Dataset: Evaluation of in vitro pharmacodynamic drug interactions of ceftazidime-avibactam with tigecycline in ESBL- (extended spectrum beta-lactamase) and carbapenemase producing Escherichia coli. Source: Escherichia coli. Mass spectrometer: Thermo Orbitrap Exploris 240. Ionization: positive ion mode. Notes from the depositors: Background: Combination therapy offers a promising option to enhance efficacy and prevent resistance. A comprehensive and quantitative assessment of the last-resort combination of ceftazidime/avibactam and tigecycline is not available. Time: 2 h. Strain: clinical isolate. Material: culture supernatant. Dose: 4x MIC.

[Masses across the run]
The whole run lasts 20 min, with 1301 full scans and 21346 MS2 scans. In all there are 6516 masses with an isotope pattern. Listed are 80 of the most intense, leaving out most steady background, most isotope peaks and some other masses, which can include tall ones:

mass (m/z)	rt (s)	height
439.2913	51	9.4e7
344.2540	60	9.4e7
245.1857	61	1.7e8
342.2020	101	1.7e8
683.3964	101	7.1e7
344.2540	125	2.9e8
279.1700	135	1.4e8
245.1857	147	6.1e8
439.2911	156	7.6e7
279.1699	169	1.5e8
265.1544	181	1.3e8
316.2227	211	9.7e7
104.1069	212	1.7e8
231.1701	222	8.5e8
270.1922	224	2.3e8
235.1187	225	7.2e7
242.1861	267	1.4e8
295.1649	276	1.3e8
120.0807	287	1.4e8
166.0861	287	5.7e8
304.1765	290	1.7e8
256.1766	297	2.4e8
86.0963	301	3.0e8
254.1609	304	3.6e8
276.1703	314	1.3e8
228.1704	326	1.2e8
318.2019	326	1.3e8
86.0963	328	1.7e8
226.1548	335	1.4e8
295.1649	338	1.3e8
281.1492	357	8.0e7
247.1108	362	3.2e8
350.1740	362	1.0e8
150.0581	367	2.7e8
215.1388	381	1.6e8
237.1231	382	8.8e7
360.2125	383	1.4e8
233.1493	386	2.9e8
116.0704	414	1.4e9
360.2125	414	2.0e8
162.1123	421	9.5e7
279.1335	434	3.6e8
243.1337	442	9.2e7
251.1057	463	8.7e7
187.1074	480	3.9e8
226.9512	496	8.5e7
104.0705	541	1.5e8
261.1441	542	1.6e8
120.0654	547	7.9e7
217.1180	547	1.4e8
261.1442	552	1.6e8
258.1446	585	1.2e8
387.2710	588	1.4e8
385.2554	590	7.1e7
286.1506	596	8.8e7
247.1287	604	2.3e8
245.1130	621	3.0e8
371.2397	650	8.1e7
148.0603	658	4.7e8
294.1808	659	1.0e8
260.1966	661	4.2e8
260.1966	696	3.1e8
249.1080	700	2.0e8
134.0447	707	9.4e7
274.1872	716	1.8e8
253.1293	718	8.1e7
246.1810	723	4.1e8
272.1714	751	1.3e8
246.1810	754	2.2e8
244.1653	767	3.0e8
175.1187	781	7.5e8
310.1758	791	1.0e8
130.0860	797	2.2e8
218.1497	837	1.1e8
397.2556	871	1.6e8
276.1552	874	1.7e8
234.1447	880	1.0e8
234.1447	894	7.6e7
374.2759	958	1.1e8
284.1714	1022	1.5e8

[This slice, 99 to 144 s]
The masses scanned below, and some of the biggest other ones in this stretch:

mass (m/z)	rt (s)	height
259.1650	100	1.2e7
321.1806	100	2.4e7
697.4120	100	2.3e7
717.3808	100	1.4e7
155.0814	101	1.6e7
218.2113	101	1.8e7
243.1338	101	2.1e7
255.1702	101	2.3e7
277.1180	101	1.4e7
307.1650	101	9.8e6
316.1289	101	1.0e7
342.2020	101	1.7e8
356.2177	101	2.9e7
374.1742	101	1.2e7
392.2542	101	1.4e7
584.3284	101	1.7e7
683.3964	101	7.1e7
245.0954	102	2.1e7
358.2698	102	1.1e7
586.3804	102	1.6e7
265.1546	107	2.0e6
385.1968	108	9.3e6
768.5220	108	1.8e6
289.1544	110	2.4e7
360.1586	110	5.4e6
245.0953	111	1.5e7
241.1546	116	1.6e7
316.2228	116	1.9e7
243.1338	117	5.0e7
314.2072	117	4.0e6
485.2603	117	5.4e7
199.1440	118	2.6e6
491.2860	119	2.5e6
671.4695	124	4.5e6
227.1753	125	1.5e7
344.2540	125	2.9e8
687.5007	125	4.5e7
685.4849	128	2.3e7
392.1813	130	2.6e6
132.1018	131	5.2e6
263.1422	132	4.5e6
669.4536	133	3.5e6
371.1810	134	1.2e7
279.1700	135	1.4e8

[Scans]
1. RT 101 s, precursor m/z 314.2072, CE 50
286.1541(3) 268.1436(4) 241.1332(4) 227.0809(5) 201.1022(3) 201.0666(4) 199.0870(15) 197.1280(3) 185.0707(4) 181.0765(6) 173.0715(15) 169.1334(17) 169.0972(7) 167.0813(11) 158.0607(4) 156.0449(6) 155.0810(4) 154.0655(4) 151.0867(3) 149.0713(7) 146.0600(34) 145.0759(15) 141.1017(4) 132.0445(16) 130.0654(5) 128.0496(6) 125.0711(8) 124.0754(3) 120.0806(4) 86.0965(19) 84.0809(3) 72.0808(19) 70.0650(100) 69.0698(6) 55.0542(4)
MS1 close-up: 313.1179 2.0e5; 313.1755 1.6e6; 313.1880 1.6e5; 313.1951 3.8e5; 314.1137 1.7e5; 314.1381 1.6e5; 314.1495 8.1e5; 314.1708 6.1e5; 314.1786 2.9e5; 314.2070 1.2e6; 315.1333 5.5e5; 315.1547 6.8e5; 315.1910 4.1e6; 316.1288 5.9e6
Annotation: [M+H]+ of C15H27N3O4; a weak lead is Pro-Val-Val, CC(C)C(NC(=O)C(NC(=O)C1CCCN1)C(C)C)C(=O)O or something close to it. A better scan would help confirm this. Confidence 0.61. The spectrum may be mixed.
Assigned peaks: 69.0698 C5H9+; 70.0650 C4H8N+; 72.0808 C4H10N+; 86.0965 C5H12N+; 125.0711 C6H9N2O+; 128.0496 C9H6N+; 130.0654 C9H8N+; 132.0445 C8H6NO+; 141.1017 C7H13N2O+; 145.0759 C9H9N2+; 146.0600 C9H8NO+; 149.0713 C8H9N2O+; 156.0449 C10H6NO+; 158.0607 C10H8NO+; 167.0813 C8H11N2O2+; 169.0972 C8H13N2O2+; 169.1334 C9H17N2O+

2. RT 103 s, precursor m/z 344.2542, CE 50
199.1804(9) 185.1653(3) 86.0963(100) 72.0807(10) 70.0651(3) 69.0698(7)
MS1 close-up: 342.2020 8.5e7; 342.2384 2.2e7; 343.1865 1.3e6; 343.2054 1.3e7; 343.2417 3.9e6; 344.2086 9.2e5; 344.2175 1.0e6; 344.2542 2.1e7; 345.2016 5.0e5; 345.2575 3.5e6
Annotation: Likely formula C17H33N3O4 ([M+H]+, ion C17H34N3O4+). Confidence 0.98.
Chance of each structure for C17H33N3O4 [M+H]+: 0.18 Ile-Ile-Val, CCC(C)C(N)C(=O)NC(C(=O)NC(C(=O)O)C(C)C)C(C)CC; 0.07 Leu-Ile-Val, CCC(C)C(NC(=O)C(N)CC(C)C)C(=O)NC(C(=O)O)C(C)C; 0.07 Ile-Leu-Val, CCC(C)C(N)C(=O)NC(CC(C)C)C(=O)NC(C(=O)O)C(C)C; 0.05 Leu-Leu-Val, CC(C)CC(N)C(=O)NC(CC(C)C)C(=O)NC(C(=O)O)C(C)C; 0.63 none of these
Assigned peaks: 69.0698 C5H9+; 72.0807 C4H10N+; 86.0963 C5H12N+; 199.1804 C11H23N2O+

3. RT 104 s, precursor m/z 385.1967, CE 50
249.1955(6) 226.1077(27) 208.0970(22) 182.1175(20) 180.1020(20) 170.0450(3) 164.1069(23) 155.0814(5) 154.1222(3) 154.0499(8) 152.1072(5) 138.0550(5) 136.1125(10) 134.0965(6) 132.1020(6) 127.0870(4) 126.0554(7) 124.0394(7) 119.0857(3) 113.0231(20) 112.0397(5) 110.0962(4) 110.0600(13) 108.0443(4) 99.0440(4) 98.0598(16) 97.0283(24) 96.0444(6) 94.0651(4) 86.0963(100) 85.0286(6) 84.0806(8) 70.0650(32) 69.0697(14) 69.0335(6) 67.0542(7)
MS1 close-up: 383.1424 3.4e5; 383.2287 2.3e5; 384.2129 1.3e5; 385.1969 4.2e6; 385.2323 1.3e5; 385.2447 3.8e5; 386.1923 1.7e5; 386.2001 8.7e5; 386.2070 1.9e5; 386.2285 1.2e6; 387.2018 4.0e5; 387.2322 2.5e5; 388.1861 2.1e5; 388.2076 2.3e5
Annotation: Mass differences fit C8H13NO5 to 182.1175. Tentative formulas, best first: C18H29N2O7+, score 0.80. If right, neutral C18H28N2O7, [M+H]+. Assuming C18H29N2O7+: fragment formulas: 249.1955 C15H25N2O+, 226.1077 C11H16NO4+, 208.0970 C11H14NO3+, 182.1175 C10H16NO2+, 180.1020 C10H14NO2+, 164.1069 C10H14NO+, 155.0814 C7H11N2O2+, 154.0499 C7H8NO3+, 152.1072 C9H14NO+, 138.0550 C7H8NO2+, 136.1125 C9H14N+, 134.0965 C9H12N+, 132.1020 C6H14NO2+, 126.0554 C6H8NO2+, 124.0394 C6H6NO2+, 113.0231 C5H5O3+, 112.0397 C5H6NO2+, 110.0962 C7H12N+, 110.0600 C6H8NO+, 108.0443 C6H6NO+, 98.0598 C5H8NO+, 97.0283 C5H5O2+, 96.0444 C5H6NO+, 94.0651 C6H8N+, 86.0963 C5H12N+, 85.0286 C4H5O2+, 84.0806 C5H10N+, 70.0650 C4H8N+, 69.0697 C5H9+, 69.0335 C4H5O+, 67.0542 C5H7+.

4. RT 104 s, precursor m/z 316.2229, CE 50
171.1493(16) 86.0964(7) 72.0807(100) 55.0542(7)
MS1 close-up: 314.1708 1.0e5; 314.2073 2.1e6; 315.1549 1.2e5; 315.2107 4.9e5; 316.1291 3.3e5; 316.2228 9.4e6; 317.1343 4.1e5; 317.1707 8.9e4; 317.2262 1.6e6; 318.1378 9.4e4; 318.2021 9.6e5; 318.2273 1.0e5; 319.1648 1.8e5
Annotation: [M+H]+ of C15H29N3O4; probably CC(C)C(N)C(=O)NC(C(=O)NC(C(=O)O)C(C)C)C(C)C or a near isomer. Confidence 0.77. Class: Polypeptides.
Assigned peaks: 55.0542 C4H7+; 72.0807 C4H10N+; 86.0964 C5H12N+; 171.1493 C9H19N2O+

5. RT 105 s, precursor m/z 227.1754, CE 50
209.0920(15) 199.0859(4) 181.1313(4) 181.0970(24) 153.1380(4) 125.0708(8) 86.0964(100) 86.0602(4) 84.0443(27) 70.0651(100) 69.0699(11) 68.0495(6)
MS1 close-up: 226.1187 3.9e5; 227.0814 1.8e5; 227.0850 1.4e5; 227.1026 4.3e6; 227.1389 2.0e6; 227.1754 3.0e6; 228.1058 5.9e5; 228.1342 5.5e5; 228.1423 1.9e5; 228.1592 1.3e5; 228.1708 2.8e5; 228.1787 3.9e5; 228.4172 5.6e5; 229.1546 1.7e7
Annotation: Likely formula C12H22N2O2 ([M+H]+, ion C12H23N2O2+). Confidence 0.75. The spectrum may be mixed.
Assigned peaks: 68.0495 C4H6N+; 69.0699 C5H9+; 70.0651 C4H8N+; 84.0443 C4H6NO+; 86.0602 C4H8NO+; 86.0964 C5H12N+; 125.0708 C6H9N2O+

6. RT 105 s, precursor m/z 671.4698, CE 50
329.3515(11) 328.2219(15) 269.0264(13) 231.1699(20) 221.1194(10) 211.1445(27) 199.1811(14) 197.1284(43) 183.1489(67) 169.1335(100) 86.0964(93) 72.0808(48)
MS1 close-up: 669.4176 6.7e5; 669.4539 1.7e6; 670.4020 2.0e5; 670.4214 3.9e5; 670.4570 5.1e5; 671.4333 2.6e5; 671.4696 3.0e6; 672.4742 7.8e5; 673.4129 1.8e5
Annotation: Tentative formulas, best first: C33H63N6O8+, score 0.63. If right, neutral C33H62N6O8, [M+H]+. Assuming C33H63N6O8+: fragments: 329.3515 C20H45N2O+, 269.0264 C7H5N6O6+, 231.1699 C11H23N2O3+, 211.1445 C11H19N2O2+, 199.1811 C11H23N2O+, 197.1284 C10H17N2O2+, 183.1489 C10H19N2O+, 169.1335 C9H17N2O+, 86.0964 C5H12N+, 72.0808 C4H10N+.

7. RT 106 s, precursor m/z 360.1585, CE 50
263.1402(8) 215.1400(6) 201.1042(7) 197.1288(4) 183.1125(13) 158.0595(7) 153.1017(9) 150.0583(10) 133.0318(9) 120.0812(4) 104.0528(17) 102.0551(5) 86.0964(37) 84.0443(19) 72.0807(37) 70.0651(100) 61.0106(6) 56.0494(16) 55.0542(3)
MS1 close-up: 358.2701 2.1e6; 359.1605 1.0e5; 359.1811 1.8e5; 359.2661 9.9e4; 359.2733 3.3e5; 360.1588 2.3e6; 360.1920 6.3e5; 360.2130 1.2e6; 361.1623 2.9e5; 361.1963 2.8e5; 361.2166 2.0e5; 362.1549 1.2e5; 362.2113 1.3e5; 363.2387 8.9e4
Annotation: Likely formula C15H25N3O5S ([M+H]+, ion C15H26N3O5S+). Confidence 0.71.
Assigned peaks: 56.0494 C3H6N+; 61.0106 C2H5S+; 70.0651 C4H8N+; 72.0807 C4H10N+; 84.0443 C4H6NO+; 86.0964 C5H12N+; 102.0551 C4H8NO2+; 104.0528 C4H10NS+; 120.0812 C8H10N+; 133.0318 C5H9O2S+; 150.0583 C5H12NO2S+; 153.1017 C8H13N2O+; 158.0595 C10H8NO+; 183.1125 C9H15N2O2+

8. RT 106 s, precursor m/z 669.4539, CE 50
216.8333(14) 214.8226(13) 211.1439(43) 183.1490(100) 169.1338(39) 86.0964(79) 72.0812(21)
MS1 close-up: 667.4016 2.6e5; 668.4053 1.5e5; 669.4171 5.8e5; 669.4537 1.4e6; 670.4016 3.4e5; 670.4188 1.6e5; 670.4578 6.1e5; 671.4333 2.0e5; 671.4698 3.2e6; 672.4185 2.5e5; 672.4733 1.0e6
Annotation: Best ion formula, uncertain: C33H61N6O8+. Confidence 0.72.
Assigned peaks: 72.0812 C4H10N+; 86.0964 C5H12N+; 169.1338 C9H17N2O+; 183.1490 C10H19N2O+; 211.1439 C11H19N2O2+

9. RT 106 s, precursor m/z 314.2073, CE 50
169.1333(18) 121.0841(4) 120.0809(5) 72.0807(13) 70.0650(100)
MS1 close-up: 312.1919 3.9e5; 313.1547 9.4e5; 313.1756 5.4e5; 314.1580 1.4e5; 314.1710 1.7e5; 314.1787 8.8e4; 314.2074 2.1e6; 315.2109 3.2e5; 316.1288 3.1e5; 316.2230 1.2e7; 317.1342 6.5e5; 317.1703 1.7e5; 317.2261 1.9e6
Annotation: [M+H]+ of C15H27N3O4; a weak lead is Pro-Val-Val, CC(C)C(NC(=O)C(NC(=O)C1CCCN1)C(C)C)C(=O)O or something close to it. Confidence 0.67.
Assigned peaks: 70.0650 C4H8N+; 72.0807 C4H10N+; 120.0809 C8H10N+; 169.1333 C9H17N2O+

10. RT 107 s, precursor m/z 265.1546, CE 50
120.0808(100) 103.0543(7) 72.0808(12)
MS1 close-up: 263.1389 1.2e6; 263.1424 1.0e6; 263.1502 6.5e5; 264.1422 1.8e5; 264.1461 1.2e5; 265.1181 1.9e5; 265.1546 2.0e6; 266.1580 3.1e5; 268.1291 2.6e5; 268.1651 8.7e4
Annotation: [M+H]+ of C14H20N2O3; probably Phenylalanylvaline, CC(C)C(NC(=O)C(N)Cc1ccccc1)C(=O)O or a near isomer. Confidence 0.79.
Assigned peaks: 72.0808 C4H10N+; 103.0543 C8H7+; 120.0808 C8H10N+

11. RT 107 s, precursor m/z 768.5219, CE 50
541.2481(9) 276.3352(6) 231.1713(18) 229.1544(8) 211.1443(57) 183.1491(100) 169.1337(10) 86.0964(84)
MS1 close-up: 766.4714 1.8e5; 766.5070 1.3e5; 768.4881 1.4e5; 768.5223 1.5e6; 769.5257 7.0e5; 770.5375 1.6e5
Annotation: Low-mass fragments fit 169.1337 C9H17N2O+, 86.0964 C5H12N+.

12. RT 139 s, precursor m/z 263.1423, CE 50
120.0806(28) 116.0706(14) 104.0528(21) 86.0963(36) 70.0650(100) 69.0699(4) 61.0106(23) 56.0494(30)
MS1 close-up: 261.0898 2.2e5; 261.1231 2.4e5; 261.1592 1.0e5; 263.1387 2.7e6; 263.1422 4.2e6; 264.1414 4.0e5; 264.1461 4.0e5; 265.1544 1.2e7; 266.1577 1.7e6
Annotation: Composition C11H23N2O3S+; not identified further. Confidence 1.00. Class: Carboxylic acids and derivatives.
Assigned peaks: 56.0494 C3H6N+; 61.0106 C2H5S+; 70.0650 C4H8N+; 86.0963 C5H12N+; 104.0528 C4H10NS+; 116.0706 C5H10NO2+; 120.0806 C8H10N+

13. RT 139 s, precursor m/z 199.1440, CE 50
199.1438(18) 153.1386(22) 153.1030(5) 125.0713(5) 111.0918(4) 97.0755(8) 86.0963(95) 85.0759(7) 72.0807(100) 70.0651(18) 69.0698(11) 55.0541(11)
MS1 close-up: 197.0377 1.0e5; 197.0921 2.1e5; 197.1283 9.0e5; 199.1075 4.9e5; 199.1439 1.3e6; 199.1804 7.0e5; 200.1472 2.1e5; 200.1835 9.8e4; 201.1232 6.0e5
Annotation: Composition C10H19N2O2+; not identified further. Confidence 1.00.
Assigned peaks: 55.0541 C4H7+; 69.0698 C5H9+; 70.0651 C4H8N+; 72.0807 C4H10N+; 85.0759 C4H9N2+; 86.0963 C5H12N+; 97.0755 C5H9N2+; 111.0918 C6H11N2+ (loss of C4H8O2); 125.0713 C6H9N2O+ (loss of C4H10O); 153.1030 C8H13N2O+ (loss of C2H6O); 153.1386 C9H17N2+ (loss of CH2O2); 199.1438 C10H19N2O2+ (precursor)

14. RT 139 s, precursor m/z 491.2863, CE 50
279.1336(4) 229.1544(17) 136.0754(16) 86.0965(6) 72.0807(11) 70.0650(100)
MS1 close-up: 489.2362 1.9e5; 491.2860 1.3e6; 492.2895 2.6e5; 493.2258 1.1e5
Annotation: Likely formula C25H38N4O6 ([M+H]+, ion C25H39N4O6+). Confidence 0.99.
Chance of each structure for C25H38N4O6 [M+H]+: 0.07 CC(C)CC(NC(=O)C(N)C(C)C)C(=O)N1CCCC1C(=O)NC(Cc1ccc(O)cc1)C(=O)O (in silico); 0.05 CCC(C)C(NC(=O)C(N)C(C)C)C(=O)N1CCCC1C(=O)NC(Cc1ccc(O)cc1)C(=O)O (in silico); 0.88 none of these
Assigned peaks: 70.0650 C4H8N+; 72.0807 C4H10N+; 86.0965 C5H12N+; 136.0754 C8H10NO+; 229.1544 C11H21N2O3+; 279.1336 C14H19N2O4+

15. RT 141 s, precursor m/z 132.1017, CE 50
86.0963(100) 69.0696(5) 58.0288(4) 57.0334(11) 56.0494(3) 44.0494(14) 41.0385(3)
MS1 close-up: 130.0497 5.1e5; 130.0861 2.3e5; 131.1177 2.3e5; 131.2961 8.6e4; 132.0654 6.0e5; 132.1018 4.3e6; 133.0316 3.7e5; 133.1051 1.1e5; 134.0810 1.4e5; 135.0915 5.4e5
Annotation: [M+H]+ of C6H13NO2. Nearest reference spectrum Leucine, CC(C)CC(N)C(=O)O; the fit is partial, so an isomer is as likely. The spectrum does not separate it from Norleucine (CCCCC(N)C(=O)O).
Assigned peaks: 41.0385 C3H5+ (loss of C3H9NO2); 44.0494 C2H6N+ (loss of C4H8O2); 69.0696 C5H9+ (loss of CH5NO2); 86.0963 C5H12N+ (loss of CH2O2)

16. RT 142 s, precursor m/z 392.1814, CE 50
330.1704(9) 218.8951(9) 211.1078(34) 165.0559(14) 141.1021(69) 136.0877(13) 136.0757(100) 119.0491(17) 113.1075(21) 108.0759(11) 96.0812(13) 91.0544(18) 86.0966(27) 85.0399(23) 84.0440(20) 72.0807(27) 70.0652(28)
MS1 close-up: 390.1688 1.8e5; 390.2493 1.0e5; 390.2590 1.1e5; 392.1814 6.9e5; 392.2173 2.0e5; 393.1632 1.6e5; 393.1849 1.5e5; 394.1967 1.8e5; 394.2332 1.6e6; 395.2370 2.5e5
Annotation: Likely formula C19H25N3O6 ([M+H]+, ion C19H26N3O6+). Confidence 0.74.
Assigned peaks: 70.0652 C4H8N+; 72.0807 C4H10N+; 84.0440 C4H6NO+; 85.0399 C3H5N2O+; 86.0966 C5H12N+; 91.0544 C7H7+; 96.0812 C6H10N+; 113.1075 C6H13N2+; 119.0491 C8H7O+; 136.0757 C8H10NO+; 136.0877 C7H10N3+; 141.1021 C7H13N2O+; 211.1078 C10H15N2O3+

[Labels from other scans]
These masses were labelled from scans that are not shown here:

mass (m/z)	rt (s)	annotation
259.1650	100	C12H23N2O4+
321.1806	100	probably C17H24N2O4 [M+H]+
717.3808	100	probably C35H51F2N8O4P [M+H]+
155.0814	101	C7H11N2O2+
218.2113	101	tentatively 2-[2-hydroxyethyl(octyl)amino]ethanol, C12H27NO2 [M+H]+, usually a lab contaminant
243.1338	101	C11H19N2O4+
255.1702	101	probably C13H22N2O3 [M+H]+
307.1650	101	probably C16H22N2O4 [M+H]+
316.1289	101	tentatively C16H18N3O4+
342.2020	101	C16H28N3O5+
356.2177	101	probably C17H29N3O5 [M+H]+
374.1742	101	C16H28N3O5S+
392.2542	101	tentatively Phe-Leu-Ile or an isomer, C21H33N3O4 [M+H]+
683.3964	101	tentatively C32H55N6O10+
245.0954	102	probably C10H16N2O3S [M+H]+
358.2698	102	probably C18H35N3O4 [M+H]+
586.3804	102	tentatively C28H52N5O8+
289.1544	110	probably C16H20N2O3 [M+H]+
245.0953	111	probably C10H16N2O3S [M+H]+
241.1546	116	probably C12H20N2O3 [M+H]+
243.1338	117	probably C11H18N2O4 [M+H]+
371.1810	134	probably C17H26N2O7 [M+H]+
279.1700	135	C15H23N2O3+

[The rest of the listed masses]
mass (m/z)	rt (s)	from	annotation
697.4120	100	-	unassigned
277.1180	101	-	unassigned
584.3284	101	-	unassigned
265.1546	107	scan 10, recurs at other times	likely Phenylalanylvaline or an isomer, C14H20N2O3 [M+H]+ (perhaps background, or a peak's tail)
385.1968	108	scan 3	unassigned
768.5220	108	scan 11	unassigned
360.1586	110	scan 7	probably C15H25N3O5S [M+H]+
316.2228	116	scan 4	likely CC(C)C(N)C(=O)NC(C(=O)NC(C(=O)O)C(C)C)C(C)C or an isomer, C15H29N3O4 [M+H]+
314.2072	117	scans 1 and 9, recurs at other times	tentatively Pro-Val-Val or an isomer, C15H27N3O4 [M+H]+ (the spectrum may be mixed) (perhaps background, or a peak's tail)
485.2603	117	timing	probably [2M+H]+ of the molecule that gives 243.1338 (C11H18N2O4)
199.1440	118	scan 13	C10H19N2O2+
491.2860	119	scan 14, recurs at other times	probably C25H38N4O6 [M+H]+ (perhaps background, or a peak's tail)
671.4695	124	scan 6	unassigned
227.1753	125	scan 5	probably C12H22N2O2 [M+H]+ (the spectrum may be mixed)
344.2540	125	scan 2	probably C17H33N3O4 [M+H]+
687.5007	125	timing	probably [2M+H]+ of the molecule that gives 344.2540 (C17H33N3O4)
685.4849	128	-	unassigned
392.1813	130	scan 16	probably C19H25N3O6 [M+H]+
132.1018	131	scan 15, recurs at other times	tentatively Leucine or an isomer, C6H13NO2 [M+H]+ (perhaps background, or a peak's tail)
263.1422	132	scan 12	C11H23N2O3S+
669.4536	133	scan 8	tentatively C33H61N6O8+

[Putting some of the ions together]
- At 117 s, 2 masses probably come from one molecule, C11H18N2O4: 243.1338 [M+H]+ and 485.2603 [2M+H]+.
- At 125 s, 2 masses probably come from one molecule, C17H33N3O4: 344.2540 [M+H]+ and 687.5007 [2M+H]+.